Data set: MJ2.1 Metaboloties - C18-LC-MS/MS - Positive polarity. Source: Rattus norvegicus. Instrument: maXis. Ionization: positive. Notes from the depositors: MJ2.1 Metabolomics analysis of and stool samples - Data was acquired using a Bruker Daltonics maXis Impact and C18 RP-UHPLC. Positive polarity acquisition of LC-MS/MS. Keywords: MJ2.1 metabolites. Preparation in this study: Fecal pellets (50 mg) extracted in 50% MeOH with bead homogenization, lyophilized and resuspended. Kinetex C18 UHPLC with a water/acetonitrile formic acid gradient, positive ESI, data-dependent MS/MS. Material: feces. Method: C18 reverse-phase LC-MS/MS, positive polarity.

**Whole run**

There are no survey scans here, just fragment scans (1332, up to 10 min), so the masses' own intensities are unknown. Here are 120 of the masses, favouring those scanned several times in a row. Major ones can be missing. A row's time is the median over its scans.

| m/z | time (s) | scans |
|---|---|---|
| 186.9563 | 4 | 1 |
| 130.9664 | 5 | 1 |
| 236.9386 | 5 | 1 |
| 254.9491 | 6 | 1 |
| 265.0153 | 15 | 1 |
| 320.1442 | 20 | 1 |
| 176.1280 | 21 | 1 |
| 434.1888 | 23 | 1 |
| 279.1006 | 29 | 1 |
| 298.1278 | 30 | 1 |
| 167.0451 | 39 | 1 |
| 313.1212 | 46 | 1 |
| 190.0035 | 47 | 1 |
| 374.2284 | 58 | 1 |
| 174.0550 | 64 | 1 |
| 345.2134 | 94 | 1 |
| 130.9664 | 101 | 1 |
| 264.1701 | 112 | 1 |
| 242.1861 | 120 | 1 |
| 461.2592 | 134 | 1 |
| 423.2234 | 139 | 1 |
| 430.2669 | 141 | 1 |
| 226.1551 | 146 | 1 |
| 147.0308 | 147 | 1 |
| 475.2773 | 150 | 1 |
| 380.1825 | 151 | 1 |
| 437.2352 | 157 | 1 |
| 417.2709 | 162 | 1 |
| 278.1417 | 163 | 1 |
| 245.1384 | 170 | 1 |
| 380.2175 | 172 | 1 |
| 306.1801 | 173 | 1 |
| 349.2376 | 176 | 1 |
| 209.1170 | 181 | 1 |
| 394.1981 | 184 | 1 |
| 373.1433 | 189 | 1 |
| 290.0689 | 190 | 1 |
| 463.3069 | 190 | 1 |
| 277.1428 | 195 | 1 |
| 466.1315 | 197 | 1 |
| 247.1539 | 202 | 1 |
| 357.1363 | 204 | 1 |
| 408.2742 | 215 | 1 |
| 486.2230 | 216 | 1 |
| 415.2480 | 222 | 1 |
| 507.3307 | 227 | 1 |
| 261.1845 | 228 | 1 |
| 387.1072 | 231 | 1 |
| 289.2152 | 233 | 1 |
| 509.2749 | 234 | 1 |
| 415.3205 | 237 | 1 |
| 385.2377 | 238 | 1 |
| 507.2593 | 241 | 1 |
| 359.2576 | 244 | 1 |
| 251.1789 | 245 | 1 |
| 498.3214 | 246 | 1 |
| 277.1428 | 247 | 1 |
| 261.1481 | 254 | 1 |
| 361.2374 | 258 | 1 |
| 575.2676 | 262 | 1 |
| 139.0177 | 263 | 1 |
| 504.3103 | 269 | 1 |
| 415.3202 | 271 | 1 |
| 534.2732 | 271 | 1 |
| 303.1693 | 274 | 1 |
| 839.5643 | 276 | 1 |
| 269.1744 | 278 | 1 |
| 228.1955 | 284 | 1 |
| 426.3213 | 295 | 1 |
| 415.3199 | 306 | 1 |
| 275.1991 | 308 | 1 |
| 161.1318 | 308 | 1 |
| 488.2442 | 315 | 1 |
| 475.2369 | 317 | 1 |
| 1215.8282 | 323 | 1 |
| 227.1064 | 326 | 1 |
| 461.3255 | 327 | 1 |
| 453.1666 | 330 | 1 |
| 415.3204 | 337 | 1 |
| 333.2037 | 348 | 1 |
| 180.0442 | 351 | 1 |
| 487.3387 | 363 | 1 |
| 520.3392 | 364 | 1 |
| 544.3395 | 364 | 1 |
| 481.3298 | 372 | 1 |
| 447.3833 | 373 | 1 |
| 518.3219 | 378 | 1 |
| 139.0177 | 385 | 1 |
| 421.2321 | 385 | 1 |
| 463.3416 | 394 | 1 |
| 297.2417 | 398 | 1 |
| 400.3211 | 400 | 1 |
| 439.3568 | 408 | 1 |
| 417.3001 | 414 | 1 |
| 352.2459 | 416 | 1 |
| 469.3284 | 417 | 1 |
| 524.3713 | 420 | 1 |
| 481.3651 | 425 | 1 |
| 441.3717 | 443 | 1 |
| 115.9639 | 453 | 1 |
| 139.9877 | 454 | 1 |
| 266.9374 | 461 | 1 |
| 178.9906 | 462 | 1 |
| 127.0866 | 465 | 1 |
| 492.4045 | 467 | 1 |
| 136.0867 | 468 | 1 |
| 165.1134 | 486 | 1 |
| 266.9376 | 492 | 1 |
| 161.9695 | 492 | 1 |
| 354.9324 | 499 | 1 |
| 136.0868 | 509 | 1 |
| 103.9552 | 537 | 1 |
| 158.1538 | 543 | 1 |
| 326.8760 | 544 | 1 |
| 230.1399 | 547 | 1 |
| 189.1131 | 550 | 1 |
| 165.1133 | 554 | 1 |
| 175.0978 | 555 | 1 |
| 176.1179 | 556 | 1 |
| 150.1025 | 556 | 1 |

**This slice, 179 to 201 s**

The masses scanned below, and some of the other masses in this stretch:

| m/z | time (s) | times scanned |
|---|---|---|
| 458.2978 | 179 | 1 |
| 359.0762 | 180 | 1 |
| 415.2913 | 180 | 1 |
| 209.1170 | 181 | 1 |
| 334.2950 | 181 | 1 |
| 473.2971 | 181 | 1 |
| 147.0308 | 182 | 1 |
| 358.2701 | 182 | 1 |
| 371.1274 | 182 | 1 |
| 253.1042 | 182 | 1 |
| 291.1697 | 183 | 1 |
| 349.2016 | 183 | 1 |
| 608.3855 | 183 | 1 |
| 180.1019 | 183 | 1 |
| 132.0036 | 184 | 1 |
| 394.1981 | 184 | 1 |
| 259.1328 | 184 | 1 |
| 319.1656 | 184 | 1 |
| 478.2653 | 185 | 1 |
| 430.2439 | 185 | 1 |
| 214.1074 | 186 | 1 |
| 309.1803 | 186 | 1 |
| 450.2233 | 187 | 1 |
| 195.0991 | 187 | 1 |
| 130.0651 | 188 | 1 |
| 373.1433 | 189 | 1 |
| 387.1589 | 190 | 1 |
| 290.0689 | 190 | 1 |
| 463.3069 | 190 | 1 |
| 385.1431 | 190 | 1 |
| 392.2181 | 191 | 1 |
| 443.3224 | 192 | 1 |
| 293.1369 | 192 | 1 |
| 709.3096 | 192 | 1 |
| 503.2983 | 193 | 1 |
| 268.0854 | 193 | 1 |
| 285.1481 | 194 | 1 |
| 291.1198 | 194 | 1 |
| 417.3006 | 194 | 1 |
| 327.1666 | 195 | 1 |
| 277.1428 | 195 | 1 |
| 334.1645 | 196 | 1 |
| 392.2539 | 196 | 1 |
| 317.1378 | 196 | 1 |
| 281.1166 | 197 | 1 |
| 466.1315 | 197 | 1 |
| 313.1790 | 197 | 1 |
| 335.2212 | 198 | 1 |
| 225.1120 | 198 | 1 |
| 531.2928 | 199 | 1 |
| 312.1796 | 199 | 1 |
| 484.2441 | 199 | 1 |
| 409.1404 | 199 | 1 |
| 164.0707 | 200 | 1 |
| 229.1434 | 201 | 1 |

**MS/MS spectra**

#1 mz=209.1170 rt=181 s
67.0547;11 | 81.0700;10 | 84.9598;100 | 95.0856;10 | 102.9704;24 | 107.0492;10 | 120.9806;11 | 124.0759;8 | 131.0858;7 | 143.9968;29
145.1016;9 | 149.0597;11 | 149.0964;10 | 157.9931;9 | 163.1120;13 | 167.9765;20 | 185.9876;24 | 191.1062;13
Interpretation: Likely calcium adduct ion: CaC6H21N2O3+. (p = 0.59)

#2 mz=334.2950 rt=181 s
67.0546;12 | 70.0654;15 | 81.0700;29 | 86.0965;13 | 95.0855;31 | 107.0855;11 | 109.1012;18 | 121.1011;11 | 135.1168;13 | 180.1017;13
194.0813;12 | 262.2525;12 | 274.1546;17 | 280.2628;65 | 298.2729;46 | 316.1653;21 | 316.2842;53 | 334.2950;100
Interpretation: Tentative composition C18H40NO4+. (p = 0.70).
Peak formulas, by exact mass:
67.0546 C5H7+
70.0654 C4H8N+
81.0700 C6H9+
86.0965 C5H12N+
95.0855 C7H11+
107.0855 C8H11+
109.1012 C8H13+
121.1011 C9H13+
135.1168 C10H15+
262.2525 C18H32N+
280.2628 C18H34NO+ loss of 3 H2O
298.2729 C18H36NO2+ loss of 2 H2O
316.2842 C18H38NO3+ loss of H2O
334.2950 C18H40NO4+ precursor

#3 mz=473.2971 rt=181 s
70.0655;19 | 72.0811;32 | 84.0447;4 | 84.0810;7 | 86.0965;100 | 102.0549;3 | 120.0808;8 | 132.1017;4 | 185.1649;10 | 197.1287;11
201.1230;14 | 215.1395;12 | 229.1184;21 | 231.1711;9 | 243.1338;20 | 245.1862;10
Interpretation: The ion is C22H41N4O7+. (p = 0.99).
Peak formulas, by exact mass:
70.0655 C4H8N+
72.0811 C4H10N+
84.0447 C4H6NO+
84.0810 C5H10N+
86.0965 C5H12N+
120.0808 C8H10N+
132.1017 C6H14NO2+
185.1649 C10H21N2O+
197.1287 C10H17N2O2+
201.1230 C9H17N2O3+
215.1395 C10H19N2O3+
229.1184 C10H17N2O4+
231.1711 C11H23N2O3+
243.1338 C11H19N2O4+
245.1862 C12H25N2O3+

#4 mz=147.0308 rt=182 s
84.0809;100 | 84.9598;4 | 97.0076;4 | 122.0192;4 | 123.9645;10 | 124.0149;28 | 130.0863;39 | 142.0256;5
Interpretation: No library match. No confident formula.

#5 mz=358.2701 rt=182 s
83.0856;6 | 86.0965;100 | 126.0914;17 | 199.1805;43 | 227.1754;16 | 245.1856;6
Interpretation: Ion C18H36N3O4+, likely [M+H]+ of C18H35N3O4; structure open. (p = 0.98).
Candidates for C18H35N3O4 [M+H]+, with the chance of each:
Leu-leu-leu, CC(C)CC(N)C(=O)NC(CC(C)C)C(=O)NC(CC(C)C)C(=O)O 0.15
Ile-Ile-Ile, CCC(C)C(N)C(=O)NC(C(=O)NC(C(=O)O)C(C)CC)C(C)CC 0.04
none of these 0.81
Peak formulas, by exact mass:
83.0856 C6H11+
86.0965 C5H12N+
126.0914 C7H12NO+
199.1805 C11H23N2O+
227.1754 C12H23N2O2+
245.1856 C12H25N2O3+

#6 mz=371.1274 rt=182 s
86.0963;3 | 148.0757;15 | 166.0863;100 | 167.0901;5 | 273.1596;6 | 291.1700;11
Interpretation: Tentative composition C16H23N2O6S+. This ion alone may not settle the call. (p = 0.83).
Peak formulas, by exact mass:
148.0757 C9H10NO+
166.0863 C9H12NO2+
273.1596 C16H21N2O2+ loss of H2O4S
291.1700 C16H23N2O3+ loss of SO3

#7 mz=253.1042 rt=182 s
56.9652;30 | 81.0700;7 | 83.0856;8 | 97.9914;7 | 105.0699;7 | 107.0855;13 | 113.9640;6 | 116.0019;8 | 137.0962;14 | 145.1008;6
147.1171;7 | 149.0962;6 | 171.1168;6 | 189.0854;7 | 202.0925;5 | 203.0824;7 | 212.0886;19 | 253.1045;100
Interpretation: Tentative composition C11H18NaO5+. This spectrum alone may not be enough to confirm it.

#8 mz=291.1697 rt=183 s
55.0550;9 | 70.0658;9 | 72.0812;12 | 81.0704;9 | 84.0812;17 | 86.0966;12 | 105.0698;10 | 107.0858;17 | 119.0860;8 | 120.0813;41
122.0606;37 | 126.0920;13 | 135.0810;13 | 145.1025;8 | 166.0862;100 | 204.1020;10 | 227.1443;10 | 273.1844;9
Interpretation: Ion C16H23N2O3+, likely [M+H]+ of C16H22N2O3; structure open. This scan alone may not settle the call. (p = 0.72).
Candidates for C16H22N2O3 [M+H]+, with the chance of each:
CC1CCN(C(=O)NC(Cc2ccccc2)C(=O)O)CC1 0.11
none of these 0.89
Peak formulas, by exact mass:
55.0550 C4H7+
70.0658 C4H8N+
72.0812 C4H10N+
81.0704 C6H9+
84.0812 C5H10N+
86.0966 C5H12N+
105.0698 C8H9+
107.0858 C8H11+
119.0860 C9H11+
120.0813 C8H10N+
122.0606 C7H8NO+
126.0920 C7H12NO+
135.0810 C9H11O+
166.0862 C9H12NO2+
204.1020 C12H14NO2+ loss of C4H9NO

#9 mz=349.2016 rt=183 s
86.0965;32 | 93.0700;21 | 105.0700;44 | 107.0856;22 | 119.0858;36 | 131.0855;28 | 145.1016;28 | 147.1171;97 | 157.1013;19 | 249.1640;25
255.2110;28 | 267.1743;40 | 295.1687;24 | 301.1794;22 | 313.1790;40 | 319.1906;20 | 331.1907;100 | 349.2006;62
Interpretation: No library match. Candidate ion formulas, none certain: C21H25N4O+ 0.34. Neutral losses: H2O to 331.1907, CH2O to 319.1906. Fragments with one fitting formula: 157.1013 C12H13+, 147.1171 C11H15+, 145.1016 C11H13+, 131.0855 C10H11+, 119.0858 C9H11+, 107.0856 C8H11+, 105.0700 C8H9+, 93.0700 C7H9+, 86.0965 C5H12N+.

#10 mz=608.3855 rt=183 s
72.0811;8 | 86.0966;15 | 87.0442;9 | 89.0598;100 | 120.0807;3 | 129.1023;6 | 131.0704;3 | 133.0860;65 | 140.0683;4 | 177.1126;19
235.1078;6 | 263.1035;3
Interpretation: The ion is C26H58NO14+. (p = 0.99). Likely class: Organooxygen compounds.
Peak formulas, by exact mass:
87.0442 C4H7O2+
89.0598 C4H9O2+
133.0860 C6H13O3+
177.1126 C8H17O4+

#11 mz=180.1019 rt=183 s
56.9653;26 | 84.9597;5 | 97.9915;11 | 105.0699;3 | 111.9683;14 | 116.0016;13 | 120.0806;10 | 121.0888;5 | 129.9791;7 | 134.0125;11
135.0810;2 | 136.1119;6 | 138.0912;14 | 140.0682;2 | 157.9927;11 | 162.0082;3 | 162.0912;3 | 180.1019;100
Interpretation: The ion is C10H14NO2+. Possibly formed in the source.

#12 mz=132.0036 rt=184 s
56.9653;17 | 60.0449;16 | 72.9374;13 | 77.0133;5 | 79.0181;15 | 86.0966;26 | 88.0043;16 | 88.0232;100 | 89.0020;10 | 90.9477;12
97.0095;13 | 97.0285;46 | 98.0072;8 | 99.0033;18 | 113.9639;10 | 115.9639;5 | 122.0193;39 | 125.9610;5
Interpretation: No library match. No confident formula.

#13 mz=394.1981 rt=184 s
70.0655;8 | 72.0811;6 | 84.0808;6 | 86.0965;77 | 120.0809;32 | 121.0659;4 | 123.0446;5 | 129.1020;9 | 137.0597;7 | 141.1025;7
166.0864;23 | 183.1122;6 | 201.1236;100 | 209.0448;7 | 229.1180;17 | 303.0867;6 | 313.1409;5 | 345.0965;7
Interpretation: Tentatively Asp-Ile-Phe, CCC(C)C(NC(=O)C(N)CC(=O)O)C(=O)NC(Cc1ccccc1)C(=O)O or a related isomer (C19H27N3O6, [M+H]+). (p = 0.50). Likely class: Polypeptides.
Peak formulas, by exact mass:
70.0655 C4H8N+
72.0811 C4H10N+
84.0808 C5H10N+
86.0965 C5H12N+
120.0809 C8H10N+
123.0446 C7H7O2+
129.1020 C6H13N2O+
137.0597 C8H9O2+
141.1025 C7H13N2O+
166.0864 C9H12NO2+
183.1122 C9H15N2O2+
201.1236 C9H17N2O3+
209.0448 C10H9O5+
229.1180 C10H17N2O4+
313.1409 C14H21N2O6+ loss of C5H7N

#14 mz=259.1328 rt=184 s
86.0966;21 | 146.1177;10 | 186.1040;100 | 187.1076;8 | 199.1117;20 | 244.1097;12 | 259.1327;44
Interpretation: Formula only (level 4): ion C16H19O3+; adduct uncertain.
Peak formulas, by exact mass:
186.1040 C13H14O+•
199.1117 C14H15O+ loss of C2H4O2
244.1097 C15H16O3+•
259.1327 C16H19O3+ precursor

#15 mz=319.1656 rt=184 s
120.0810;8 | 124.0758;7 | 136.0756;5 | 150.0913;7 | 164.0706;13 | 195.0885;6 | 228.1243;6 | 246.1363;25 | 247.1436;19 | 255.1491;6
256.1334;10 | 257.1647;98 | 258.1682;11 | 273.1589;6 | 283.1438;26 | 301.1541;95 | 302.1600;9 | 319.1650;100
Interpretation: Ion C17H23N2O4+, likely [M+H]+ of C17H22N2O4; structure open. (p = 0.91).
Peak formulas, by exact mass:
120.0810 C8H10N+
124.0758 C7H10NO+
136.0756 C8H10NO+
150.0913 C9H12NO+
164.0706 C9H10NO2+
246.1363 C14H18N2O2+•
247.1436 C14H19N2O2+ loss of C3H4O2
255.1491 C16H19N2O+ loss of CH2O2 + H2O
256.1334 C16H18NO2+ loss of CH5NO2
257.1647 C16H21N2O+ loss of CH2O3
273.1589 C16H21N2O2+ loss of CH2O2
283.1438 C17H19N2O2+ loss of 2 H2O
301.1541 C17H21N2O3+ loss of H2O
319.1650 C17H23N2O4+ precursor

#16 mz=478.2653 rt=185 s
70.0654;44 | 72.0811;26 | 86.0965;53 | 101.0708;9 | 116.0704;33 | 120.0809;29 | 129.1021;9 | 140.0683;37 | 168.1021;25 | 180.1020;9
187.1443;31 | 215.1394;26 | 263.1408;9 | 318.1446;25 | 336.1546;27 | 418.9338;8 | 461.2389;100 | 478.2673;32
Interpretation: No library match. Candidate ion formulas, none certain: C23H36N5O6+ 0.29. Neutral losses: NH3 to 461.2389. Fragments with one fitting formula: 120.0809 C8H10N+, 116.0704 C5H10NO2+, 101.0708 C4H9N2O+, 86.0965 C5H12N+, 72.0811 C4H10N+, 70.0654 C4H8N+.

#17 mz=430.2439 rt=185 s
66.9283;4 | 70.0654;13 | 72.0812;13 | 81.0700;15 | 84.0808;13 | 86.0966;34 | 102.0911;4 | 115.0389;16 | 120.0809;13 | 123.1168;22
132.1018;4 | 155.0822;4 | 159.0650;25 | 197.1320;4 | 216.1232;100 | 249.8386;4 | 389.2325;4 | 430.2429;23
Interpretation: Tentative composition C21H36NO8+. (p = 0.58).
Candidates for C21H35NO8 [M+H]+, with the chance of each:
CC1(C)CC(OC(=O)CCCC(=O)O)CC(C)(C)N1CCOC(=O)CCCC(=O)O (in silico) 0.14
none of these 0.86
Peak formulas, by exact mass:
70.0654 C4H8N+
72.0812 C4H10N+
81.0700 C6H9+
84.0808 C5H10N+
86.0966 C5H12N+
115.0389 C5H7O3+
120.0809 C8H10N+
123.1168 C9H15+
159.0650 C7H11O4+
197.1320 C15H17+
216.1232 C10H18NO4+
430.2429 C21H36NO8+ precursor

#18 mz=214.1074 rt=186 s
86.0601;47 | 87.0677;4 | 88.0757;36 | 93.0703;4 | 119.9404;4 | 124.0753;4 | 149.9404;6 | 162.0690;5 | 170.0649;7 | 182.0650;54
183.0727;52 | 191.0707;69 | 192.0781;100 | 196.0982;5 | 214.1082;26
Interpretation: The ion is C10H16NO4+. This scan alone may not settle the call. Much of the strong signal is not assigned to this ion.

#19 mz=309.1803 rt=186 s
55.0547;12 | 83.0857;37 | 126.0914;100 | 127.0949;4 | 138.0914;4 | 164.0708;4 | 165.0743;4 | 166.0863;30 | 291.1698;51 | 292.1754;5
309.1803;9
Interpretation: Tentative composition C16H25N2O4+. This ion alone may not settle the call. (p = 0.54).
Peak formulas, by exact mass:
55.0547 C4H7+
83.0857 C6H11+
126.0914 C7H12NO+
166.0863 C9H12NO2+
291.1698 C16H23N2O3+ loss of H2O
309.1803 C16H25N2O4+ precursor

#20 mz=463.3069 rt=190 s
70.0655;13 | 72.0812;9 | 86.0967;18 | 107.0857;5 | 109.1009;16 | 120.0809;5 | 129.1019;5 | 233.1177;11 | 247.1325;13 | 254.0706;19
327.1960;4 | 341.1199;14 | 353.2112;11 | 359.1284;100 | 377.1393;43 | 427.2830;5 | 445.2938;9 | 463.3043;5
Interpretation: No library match. No confident formula. Fragments with one fitting formula: 120.0809 C8H10N+, 109.1009 C8H13+, 86.0967 C5H12N+, 72.0812 C4H10N+, 70.0655 C4H8N+.

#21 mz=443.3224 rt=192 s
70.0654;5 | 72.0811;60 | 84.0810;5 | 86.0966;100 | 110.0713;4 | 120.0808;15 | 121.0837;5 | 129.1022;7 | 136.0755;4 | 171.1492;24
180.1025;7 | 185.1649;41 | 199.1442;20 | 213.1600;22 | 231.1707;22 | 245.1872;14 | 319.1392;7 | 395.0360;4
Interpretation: Ion C22H43N4O5+, likely [M+H]+ of C22H42N4O5; structure open. (p = 0.97). Likely class: Polypeptides.
Peak formulas, by exact mass:
70.0654 C4H8N+
72.0811 C4H10N+
84.0810 C5H10N+
86.0966 C5H12N+
120.0808 C8H10N+
129.1022 C6H13N2O+
171.1492 C9H19N2O+
180.1025 C10H14NO2+
185.1649 C10H21N2O+
199.1442 C10H19N2O2+
213.1600 C11H21N2O2+
231.1707 C11H23N2O3+
245.1872 C12H25N2O3+

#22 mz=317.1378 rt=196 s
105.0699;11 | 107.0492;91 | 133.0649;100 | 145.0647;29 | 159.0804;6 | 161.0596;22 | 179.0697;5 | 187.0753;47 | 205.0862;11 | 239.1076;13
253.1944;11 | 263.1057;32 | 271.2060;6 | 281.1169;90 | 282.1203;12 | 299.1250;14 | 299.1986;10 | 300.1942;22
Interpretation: Tentative composition C18H21O5+. (p = 0.76).
Peak formulas, by exact mass:
105.0699 C8H9+
107.0492 C7H7O+
133.0649 C9H9O+
145.0647 C10H9O+
159.0804 C11H11O+
161.0596 C10H9O2+
179.0697 C10H11O3+
187.0753 C12H11O2+
205.0862 C12H13O3+
239.1076 C16H15O2+ loss of C2H6O3
263.1057 C18H15O2+ loss of 3 H2O
281.1169 C18H17O3+ loss of 2 H2O

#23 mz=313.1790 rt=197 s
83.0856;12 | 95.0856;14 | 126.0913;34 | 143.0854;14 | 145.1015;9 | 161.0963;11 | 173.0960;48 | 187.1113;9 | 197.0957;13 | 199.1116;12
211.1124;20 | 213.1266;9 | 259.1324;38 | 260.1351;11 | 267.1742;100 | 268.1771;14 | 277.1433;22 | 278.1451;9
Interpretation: Tentative composition C20H25O3+. (p = 0.70).
Peak formulas, by exact mass:
83.0856 C6H11+
95.0856 C7H11+
143.0854 C11H11+
145.1015 C11H13+
161.0963 C11H13O+
173.0960 C12H13O+
187.1113 C13H15O+
197.0957 C14H13O+
199.1116 C14H15O+
211.1124 C15H15O+
213.1266 C15H17O+
259.1324 C16H19O3+ loss of C4H6
267.1742 C19H23O+ loss of CH2O2

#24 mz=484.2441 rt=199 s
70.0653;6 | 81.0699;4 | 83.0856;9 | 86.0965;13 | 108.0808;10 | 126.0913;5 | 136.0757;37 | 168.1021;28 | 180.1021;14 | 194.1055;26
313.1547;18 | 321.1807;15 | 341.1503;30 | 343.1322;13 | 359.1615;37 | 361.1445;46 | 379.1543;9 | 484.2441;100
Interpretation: Tentative composition C26H34N3O6+. This scan alone may not settle the call. (p = 0.89).
Peak formulas, by exact mass:
70.0653 C4H8N+
81.0699 C6H9+
83.0856 C6H11+
86.0965 C5H12N+
108.0808 C7H10N+
126.0913 C7H12NO+
136.0757 C8H10NO+
168.1021 C9H14NO2+
180.1021 C10H14NO2+
194.1055 C10H14N2O2+•
313.1547 C18H21N2O3+
321.1807 C17H25N2O4+
341.1503 C19H21N2O4+
343.1322 C23H19O3+
359.1615 C19H23N2O5+
361.1445 C23H21O4+
379.1543 C23H23O5+
484.2441 C26H34N3O6+ precursor

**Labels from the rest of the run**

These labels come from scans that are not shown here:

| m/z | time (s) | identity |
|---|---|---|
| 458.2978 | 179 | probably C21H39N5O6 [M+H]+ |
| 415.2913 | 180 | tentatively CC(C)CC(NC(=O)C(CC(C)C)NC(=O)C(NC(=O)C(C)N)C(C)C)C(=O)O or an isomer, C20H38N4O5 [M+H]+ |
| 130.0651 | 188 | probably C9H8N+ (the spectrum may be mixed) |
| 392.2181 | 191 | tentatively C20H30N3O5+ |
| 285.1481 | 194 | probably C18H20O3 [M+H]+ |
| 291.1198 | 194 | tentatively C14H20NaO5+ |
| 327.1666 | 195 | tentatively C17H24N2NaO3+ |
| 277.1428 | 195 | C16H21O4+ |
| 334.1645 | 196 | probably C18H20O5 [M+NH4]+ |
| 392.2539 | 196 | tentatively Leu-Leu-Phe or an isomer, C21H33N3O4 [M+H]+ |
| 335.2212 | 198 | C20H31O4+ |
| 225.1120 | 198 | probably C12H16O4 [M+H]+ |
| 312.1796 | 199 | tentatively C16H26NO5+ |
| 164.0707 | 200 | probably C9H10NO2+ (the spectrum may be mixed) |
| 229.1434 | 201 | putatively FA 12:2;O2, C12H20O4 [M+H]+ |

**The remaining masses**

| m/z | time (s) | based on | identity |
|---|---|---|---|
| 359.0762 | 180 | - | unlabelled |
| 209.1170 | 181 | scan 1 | probably a calcium adduct ion |
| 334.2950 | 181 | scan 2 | tentatively C18H40NO4+ |
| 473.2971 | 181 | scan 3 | C22H41N4O7+ |
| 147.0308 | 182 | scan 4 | unlabelled |
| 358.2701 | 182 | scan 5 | probably C18H35N3O4 [M+H]+ |
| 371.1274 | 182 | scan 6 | tentatively C16H23N2O6S+ |
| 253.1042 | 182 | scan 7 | tentatively C11H18NaO5+ |
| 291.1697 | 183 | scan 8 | probably C16H22N2O3 [M+H]+ |
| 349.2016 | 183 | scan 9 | unlabelled |
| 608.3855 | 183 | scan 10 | C26H58NO14+ |
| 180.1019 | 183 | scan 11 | probably C10H14NO2+ |
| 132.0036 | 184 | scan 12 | unlabelled |
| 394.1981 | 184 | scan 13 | tentatively Asp-Ile-Phe or an isomer, C19H27N3O6 [M+H]+ |
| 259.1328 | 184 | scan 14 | C16H19O3+ |
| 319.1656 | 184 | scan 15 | probably C17H22N2O4 [M+H]+ |
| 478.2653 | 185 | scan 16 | unlabelled |
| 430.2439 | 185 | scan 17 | tentatively C21H36NO8+ |
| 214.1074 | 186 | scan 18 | probably C10H16NO4+ (the spectrum may be mixed) |
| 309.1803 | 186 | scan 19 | tentatively C16H25N2O4+ |
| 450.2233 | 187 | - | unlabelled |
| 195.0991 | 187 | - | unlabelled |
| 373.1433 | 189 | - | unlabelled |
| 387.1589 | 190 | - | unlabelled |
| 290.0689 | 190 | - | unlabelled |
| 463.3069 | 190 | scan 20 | unlabelled |
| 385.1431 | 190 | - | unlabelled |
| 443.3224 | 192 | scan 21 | probably C22H42N4O5 [M+H]+ |
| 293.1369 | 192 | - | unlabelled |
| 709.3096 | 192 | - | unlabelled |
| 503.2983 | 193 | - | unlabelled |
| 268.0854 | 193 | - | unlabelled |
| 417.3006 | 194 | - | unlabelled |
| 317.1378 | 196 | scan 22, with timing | probably [M+H]+ of the molecule that gives 334.1645 (C18H20O5) |
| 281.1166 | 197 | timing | probably [M+H-2H2O]+ of the molecule that gives 334.1645 (C18H20O5) |
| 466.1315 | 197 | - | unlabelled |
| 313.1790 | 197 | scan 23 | tentatively C20H25O3+ |
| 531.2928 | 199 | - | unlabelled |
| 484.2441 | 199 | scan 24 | tentatively C26H34N3O6+ |
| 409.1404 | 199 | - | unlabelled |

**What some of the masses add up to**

- At 196 s, 3 masses probably come from one molecule, C18H20O5: 334.1645 [M+NH4]+, 317.1378 [M+H]+ and 281.1166 [M+H-2H2O]+.